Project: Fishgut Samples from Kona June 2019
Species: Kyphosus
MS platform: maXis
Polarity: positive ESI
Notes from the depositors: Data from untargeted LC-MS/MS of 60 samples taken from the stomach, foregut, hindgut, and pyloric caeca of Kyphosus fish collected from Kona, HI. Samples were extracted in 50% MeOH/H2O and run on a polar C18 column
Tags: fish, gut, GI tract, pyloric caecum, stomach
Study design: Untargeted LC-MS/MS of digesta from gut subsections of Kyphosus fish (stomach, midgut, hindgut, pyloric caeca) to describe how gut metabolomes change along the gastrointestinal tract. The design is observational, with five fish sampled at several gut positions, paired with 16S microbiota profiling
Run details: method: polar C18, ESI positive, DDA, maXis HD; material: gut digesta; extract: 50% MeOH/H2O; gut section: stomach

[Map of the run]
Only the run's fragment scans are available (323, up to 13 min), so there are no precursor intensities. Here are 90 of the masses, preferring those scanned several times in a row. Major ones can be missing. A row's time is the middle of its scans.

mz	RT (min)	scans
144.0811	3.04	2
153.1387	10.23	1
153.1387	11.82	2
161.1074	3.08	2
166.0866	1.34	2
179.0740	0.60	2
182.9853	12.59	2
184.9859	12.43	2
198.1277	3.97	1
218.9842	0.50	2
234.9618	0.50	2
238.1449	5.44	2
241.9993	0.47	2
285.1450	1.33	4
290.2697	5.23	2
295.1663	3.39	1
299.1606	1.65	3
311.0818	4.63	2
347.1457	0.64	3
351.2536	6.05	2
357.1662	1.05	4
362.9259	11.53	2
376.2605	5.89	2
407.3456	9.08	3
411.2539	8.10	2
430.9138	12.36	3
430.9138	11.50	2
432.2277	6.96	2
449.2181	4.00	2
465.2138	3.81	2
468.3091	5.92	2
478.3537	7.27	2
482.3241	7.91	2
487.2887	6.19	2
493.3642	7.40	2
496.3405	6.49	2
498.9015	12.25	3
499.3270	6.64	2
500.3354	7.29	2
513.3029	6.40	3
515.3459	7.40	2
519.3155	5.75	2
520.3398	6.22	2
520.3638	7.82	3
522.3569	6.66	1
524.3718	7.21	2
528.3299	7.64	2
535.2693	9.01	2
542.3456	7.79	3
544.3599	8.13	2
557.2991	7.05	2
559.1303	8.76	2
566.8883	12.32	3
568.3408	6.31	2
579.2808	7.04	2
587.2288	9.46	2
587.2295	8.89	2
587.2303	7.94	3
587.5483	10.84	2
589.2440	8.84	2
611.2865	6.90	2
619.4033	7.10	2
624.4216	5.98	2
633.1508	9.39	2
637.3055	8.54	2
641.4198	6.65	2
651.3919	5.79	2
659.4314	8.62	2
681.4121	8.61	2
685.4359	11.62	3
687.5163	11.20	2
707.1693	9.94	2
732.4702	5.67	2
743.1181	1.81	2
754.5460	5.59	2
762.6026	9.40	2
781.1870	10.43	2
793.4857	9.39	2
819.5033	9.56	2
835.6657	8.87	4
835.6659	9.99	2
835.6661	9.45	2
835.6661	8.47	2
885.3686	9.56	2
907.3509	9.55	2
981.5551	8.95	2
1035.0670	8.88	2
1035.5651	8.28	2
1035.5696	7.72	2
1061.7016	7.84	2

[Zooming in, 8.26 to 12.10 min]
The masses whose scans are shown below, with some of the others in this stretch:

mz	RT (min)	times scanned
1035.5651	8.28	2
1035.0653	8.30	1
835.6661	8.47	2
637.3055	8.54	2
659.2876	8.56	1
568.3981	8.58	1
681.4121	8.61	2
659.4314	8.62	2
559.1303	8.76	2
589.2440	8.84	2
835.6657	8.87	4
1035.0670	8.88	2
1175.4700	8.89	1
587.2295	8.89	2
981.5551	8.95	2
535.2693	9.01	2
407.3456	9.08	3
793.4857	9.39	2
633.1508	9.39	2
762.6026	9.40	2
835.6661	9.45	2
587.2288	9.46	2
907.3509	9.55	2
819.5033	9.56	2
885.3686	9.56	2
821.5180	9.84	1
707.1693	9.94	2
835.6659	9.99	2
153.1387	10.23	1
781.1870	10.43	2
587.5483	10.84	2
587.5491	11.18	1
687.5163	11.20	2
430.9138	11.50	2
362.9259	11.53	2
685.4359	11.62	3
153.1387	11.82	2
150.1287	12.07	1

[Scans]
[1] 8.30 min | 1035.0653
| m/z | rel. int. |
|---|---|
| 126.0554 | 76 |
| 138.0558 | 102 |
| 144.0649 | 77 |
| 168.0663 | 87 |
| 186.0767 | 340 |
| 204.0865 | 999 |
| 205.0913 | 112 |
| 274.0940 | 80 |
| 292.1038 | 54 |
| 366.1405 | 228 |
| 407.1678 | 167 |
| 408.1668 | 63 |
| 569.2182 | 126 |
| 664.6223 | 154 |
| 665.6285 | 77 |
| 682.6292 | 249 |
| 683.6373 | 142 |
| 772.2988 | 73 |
Low-mass fragments fit 168.0663 C8H10NO3+, 138.0558 C7H8NO2+, 126.0554 C6H8NO2+.

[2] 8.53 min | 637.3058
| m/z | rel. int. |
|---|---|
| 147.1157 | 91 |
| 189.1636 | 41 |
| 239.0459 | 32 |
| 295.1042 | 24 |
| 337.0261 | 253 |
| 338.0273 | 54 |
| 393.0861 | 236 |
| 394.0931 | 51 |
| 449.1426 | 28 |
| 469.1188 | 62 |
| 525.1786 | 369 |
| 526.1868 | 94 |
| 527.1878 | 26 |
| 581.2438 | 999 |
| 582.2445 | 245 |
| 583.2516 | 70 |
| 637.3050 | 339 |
Tentative composition C33H51O8P2+.
Fragment ions: 637.3050 precursor | 581.2438 C29H43O8P2+ (loss of C4H8) | 525.1786 C25H35O8P2+ | 469.1188 C21H27O8P2+ | 393.0861 C15H23O8P2+ | 337.0261 C18H10O5P+ | 189.1636 C14H21+
Ranked candidates for C33H50O8P2 [M+H]+: CC(C)(C)c1ccc(OP2(=O)OCC3(CO2)COP(=O)(Oc2ccc(C(C)(C)C)cc2C(C)(C)C)OC3)c(C(C)(C)C)c1 (0.47) | other (0.53)

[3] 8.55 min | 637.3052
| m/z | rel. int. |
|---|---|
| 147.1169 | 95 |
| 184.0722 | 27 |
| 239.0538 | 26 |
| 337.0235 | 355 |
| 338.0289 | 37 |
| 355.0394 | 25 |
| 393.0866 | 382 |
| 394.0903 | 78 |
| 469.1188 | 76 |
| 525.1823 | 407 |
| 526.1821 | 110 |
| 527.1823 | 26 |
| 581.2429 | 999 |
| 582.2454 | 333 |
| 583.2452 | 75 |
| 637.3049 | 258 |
Tentative composition C33H51O8P2+.
Fragment ions: 637.3049 precursor | 581.2429 C29H43O8P2+ (loss of C4H8) | 525.1823 C25H35O8P2+ | 469.1188 C21H27O8P2+ | 393.0866 C15H23O8P2+ | 337.0235 C11H15O8P2+ | 147.1169 C11H15+

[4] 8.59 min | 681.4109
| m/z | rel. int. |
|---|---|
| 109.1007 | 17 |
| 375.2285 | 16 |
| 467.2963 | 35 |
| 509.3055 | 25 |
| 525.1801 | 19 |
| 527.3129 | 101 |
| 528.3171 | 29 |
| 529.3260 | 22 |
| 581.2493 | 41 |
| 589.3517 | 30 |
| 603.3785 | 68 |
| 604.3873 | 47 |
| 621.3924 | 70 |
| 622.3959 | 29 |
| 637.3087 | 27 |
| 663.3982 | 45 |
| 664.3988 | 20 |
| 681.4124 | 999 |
Ion formula C42H58NaO6+; adduct and structure open. This scan alone may not settle the call.

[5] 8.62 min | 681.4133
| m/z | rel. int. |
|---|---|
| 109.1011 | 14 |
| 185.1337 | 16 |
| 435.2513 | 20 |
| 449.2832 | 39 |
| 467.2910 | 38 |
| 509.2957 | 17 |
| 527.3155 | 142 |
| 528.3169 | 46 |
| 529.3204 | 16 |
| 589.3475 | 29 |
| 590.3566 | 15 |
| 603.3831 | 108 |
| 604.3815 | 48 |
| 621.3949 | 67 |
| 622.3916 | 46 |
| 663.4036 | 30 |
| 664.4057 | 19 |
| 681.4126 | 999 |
Likely Fucoxanthin, CC(=O)OC1CC(C)(C)C(=C=CC(C)=CC=CC(C)=CC=CC=C(C)C=CC=C(C)C(=O)CC23OC2(C)CC(O)CC3(C)C)C(C)(O)C1 (C42H58O6, [M+Na]+). Class: Prenol lipids.
Fragment ions: 681.4126 precursor | 663.4036 C42H56NaO5+ (loss of H2O) | 590.3566 C35H51NaO6+• | 467.2910 C31H40NaO2+ | 435.2513 C26H36NaO4+ | 185.1337 C14H17+ | 109.1011 C8H13+
Ranked candidates for C42H58O6 [M+Na]+: Fucoxanthin, CC(=O)OC1CC(C)(C)C(=C=CC(C)=CC=CC(C)=CC=CC=C(C)C=CC=C(C)C(=O)CC23OC2(C)CC(O)CC3(C)C)C(C)(O)C1 (0.80) | CC(=O)OC1CC(C)(C)C2(C=CC(C)=CC=CC(C)=CC=CC=C(C)C=CC=C(C)C(=O)CC34OC3(C)CC(O)CC4(C)C)OC2(C)C1 (0.03) | other (0.17)

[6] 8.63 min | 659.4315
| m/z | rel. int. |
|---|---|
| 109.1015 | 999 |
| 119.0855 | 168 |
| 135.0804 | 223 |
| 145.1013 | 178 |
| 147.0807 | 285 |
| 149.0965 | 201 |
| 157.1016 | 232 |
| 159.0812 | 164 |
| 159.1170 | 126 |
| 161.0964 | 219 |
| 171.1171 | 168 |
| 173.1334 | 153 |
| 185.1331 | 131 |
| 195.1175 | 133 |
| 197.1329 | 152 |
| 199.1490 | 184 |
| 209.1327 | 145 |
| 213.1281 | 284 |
Elutes with scan 5, and the two masses fit one molecule, C42H58O6, as [M+Na]+ there and [M+H]+ here. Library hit: Fucoxanthin; C42H58O6; [M+H]+; CC(=O)OC1CC(C)(C)C(=C=CC(C)=CC=CC(C)=CC=CC=C(C)C=CC=C(C)C(=O)CC23OC2(C)CC(O)CC3(C)C)C(C)(O)C1. Compound class: Lipids and lipid-like molecules > Prenol lipids.
Fragment ions: 213.1281 C15H17O+ | 209.1327 C16H17+ | 199.1490 C15H19+ | 197.1329 C15H17+ | 195.1175 C15H15+ | 185.1331 C14H17+ | 173.1334 C13H17+ | 171.1171 C13H15+ | 161.0964 C11H13O+ | 159.1170 C12H15+ | 159.0812 C11H11O+ | 157.1016 C12H13+ | 149.0965 C10H13O+ | 147.0807 C10H11O+ | 145.1013 C11H13+ | 135.0804 C9H11O+ | 119.0855 C9H11+ | 109.1015 C8H13+

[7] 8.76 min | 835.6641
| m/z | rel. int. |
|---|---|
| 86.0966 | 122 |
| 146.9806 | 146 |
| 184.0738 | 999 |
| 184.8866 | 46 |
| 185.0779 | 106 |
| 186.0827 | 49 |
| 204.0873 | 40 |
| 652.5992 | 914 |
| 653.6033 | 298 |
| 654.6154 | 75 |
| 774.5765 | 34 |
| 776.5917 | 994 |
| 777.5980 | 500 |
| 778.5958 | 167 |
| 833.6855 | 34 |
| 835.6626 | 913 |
Precursor loses C3H9N to 776.5917. Low-mass fragments fit 86.0966 C5H12N+. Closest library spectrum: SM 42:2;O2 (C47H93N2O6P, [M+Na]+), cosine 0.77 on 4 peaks; too weak to name it.

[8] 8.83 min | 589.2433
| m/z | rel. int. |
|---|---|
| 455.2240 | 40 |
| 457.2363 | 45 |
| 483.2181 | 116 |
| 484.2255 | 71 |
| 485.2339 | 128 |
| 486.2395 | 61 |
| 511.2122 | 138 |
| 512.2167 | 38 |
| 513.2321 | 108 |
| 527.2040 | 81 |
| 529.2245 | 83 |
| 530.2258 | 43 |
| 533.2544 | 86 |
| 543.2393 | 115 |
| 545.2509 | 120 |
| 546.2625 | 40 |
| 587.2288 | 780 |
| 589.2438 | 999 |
Tentative composition C35H33N4O5+.

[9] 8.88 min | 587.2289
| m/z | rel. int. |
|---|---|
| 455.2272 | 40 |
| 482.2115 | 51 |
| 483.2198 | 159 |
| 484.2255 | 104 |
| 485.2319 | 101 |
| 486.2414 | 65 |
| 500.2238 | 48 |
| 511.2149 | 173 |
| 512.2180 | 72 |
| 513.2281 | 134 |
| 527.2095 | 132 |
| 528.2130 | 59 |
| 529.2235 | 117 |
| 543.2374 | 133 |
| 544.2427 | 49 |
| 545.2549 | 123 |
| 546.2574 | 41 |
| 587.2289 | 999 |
Precursor loses CO2 to 543.2374, C2H4O2 to 527.2095, C2H2O3 to 513.2281. Formula candidates: C35H31N4O5+ 0.09.

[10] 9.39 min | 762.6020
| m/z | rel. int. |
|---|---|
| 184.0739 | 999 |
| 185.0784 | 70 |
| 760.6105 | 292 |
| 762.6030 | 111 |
Level 3: PC 34:0 | C42H84NO8P | [M+H]+.
Fragment ions: 762.6030 precursor | 184.0739 C5H15NO4P+

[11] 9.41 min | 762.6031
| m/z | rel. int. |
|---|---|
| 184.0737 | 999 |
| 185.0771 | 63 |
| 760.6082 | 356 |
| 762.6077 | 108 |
Ion C42H85NO8P+, likely [M+H]+ of C42H84NO8P; structure open. Class: Glycerophospholipids.
Fragment ions: 762.6077 precursor | 184.0737 C5H15NO4P+

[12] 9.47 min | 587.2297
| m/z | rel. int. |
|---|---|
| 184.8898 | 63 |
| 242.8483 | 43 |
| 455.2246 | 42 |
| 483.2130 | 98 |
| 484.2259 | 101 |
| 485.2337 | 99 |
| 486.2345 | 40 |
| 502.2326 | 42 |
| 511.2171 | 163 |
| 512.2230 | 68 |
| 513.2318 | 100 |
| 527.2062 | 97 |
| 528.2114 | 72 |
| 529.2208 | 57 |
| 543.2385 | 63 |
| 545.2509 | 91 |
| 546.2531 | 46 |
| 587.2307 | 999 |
Precursor loses CO2 to 543.2385.

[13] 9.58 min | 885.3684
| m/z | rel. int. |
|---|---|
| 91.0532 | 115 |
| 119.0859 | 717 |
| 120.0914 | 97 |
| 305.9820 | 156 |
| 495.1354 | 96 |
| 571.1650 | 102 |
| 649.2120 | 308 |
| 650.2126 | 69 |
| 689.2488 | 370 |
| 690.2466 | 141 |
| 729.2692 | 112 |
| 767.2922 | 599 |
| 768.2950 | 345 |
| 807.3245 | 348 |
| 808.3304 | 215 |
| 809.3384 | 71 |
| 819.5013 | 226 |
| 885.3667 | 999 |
Precursor loses C6H6 to 807.3245. Low-mass fragments fit 119.0859 C9H11+.

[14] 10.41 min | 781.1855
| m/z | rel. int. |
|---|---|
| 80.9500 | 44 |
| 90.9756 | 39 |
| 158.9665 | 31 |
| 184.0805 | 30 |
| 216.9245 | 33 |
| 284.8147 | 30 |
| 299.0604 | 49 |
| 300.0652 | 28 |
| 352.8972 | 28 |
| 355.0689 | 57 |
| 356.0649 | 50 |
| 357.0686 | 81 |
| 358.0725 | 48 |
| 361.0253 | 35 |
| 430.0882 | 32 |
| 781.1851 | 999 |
Likely siloxane background ion. This scan alone may not settle the call.

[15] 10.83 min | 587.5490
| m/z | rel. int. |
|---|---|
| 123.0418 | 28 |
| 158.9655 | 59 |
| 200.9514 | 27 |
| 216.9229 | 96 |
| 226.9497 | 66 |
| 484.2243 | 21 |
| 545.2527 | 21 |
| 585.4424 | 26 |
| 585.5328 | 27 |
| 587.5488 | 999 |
Likely inorganic or metal-containing ion.

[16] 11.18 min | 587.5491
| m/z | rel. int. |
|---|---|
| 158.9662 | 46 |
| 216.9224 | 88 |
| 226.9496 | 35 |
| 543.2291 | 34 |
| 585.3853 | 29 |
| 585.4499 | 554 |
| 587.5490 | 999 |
Likely inorganic or metal-containing ion.

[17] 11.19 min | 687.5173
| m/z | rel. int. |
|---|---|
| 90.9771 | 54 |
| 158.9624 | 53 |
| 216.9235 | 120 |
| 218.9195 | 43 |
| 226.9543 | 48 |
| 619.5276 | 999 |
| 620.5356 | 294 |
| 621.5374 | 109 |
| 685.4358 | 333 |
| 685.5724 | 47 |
Likely inorganic or metal-containing ion.

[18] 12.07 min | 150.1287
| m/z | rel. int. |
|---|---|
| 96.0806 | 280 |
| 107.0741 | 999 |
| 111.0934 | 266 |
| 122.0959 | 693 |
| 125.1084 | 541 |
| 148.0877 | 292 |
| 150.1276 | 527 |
Tentative composition C10H16N+. This scan alone may not settle the call.
Fragment ions: 150.1276 precursor | 122.0959 C8H12N+ (loss of C2H4) | 107.0741 C7H9N+• | 96.0806 C6H10N+ (loss of C4H6)

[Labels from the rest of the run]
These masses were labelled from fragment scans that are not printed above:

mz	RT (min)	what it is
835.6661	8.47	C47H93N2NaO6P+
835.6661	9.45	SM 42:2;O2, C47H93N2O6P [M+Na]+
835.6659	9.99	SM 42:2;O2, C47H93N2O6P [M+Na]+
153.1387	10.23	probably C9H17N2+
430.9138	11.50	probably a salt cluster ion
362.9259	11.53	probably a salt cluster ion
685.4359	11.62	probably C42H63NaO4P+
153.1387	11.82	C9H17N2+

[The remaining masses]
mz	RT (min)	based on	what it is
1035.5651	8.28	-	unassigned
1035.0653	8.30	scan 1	unassigned
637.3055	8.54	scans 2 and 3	tentatively C33H51O8P2+
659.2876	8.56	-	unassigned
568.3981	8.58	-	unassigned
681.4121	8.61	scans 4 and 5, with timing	probably [M+Na]+ of the molecule that gives 659.4314 (putatively Fucoxanthin)
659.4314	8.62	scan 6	putatively Fucoxanthin, C42H58O6 [M+H]+
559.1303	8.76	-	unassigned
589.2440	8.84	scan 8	tentatively C35H33N4O5+
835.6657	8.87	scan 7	unassigned
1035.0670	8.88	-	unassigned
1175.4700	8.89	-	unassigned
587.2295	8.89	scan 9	unassigned
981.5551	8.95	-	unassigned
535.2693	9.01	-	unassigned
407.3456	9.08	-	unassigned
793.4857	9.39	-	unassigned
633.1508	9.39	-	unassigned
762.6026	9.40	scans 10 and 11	PC 34:0, C42H84NO8P [M+H]+
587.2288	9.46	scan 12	unassigned
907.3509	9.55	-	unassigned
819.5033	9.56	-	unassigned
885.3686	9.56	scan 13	unassigned
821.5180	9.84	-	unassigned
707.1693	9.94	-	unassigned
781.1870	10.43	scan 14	probably a siloxane background ion
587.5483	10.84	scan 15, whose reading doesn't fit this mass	unassigned
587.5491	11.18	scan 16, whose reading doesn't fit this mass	unassigned
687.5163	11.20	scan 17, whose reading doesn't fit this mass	unassigned
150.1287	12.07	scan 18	tentatively C10H16N+

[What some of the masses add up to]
- At 8.62 min, 2 masses probably come from one molecule, putatively Fucoxanthin (C42H58O6): 659.4314 [M+H]+ and 681.4121 [M+Na]+.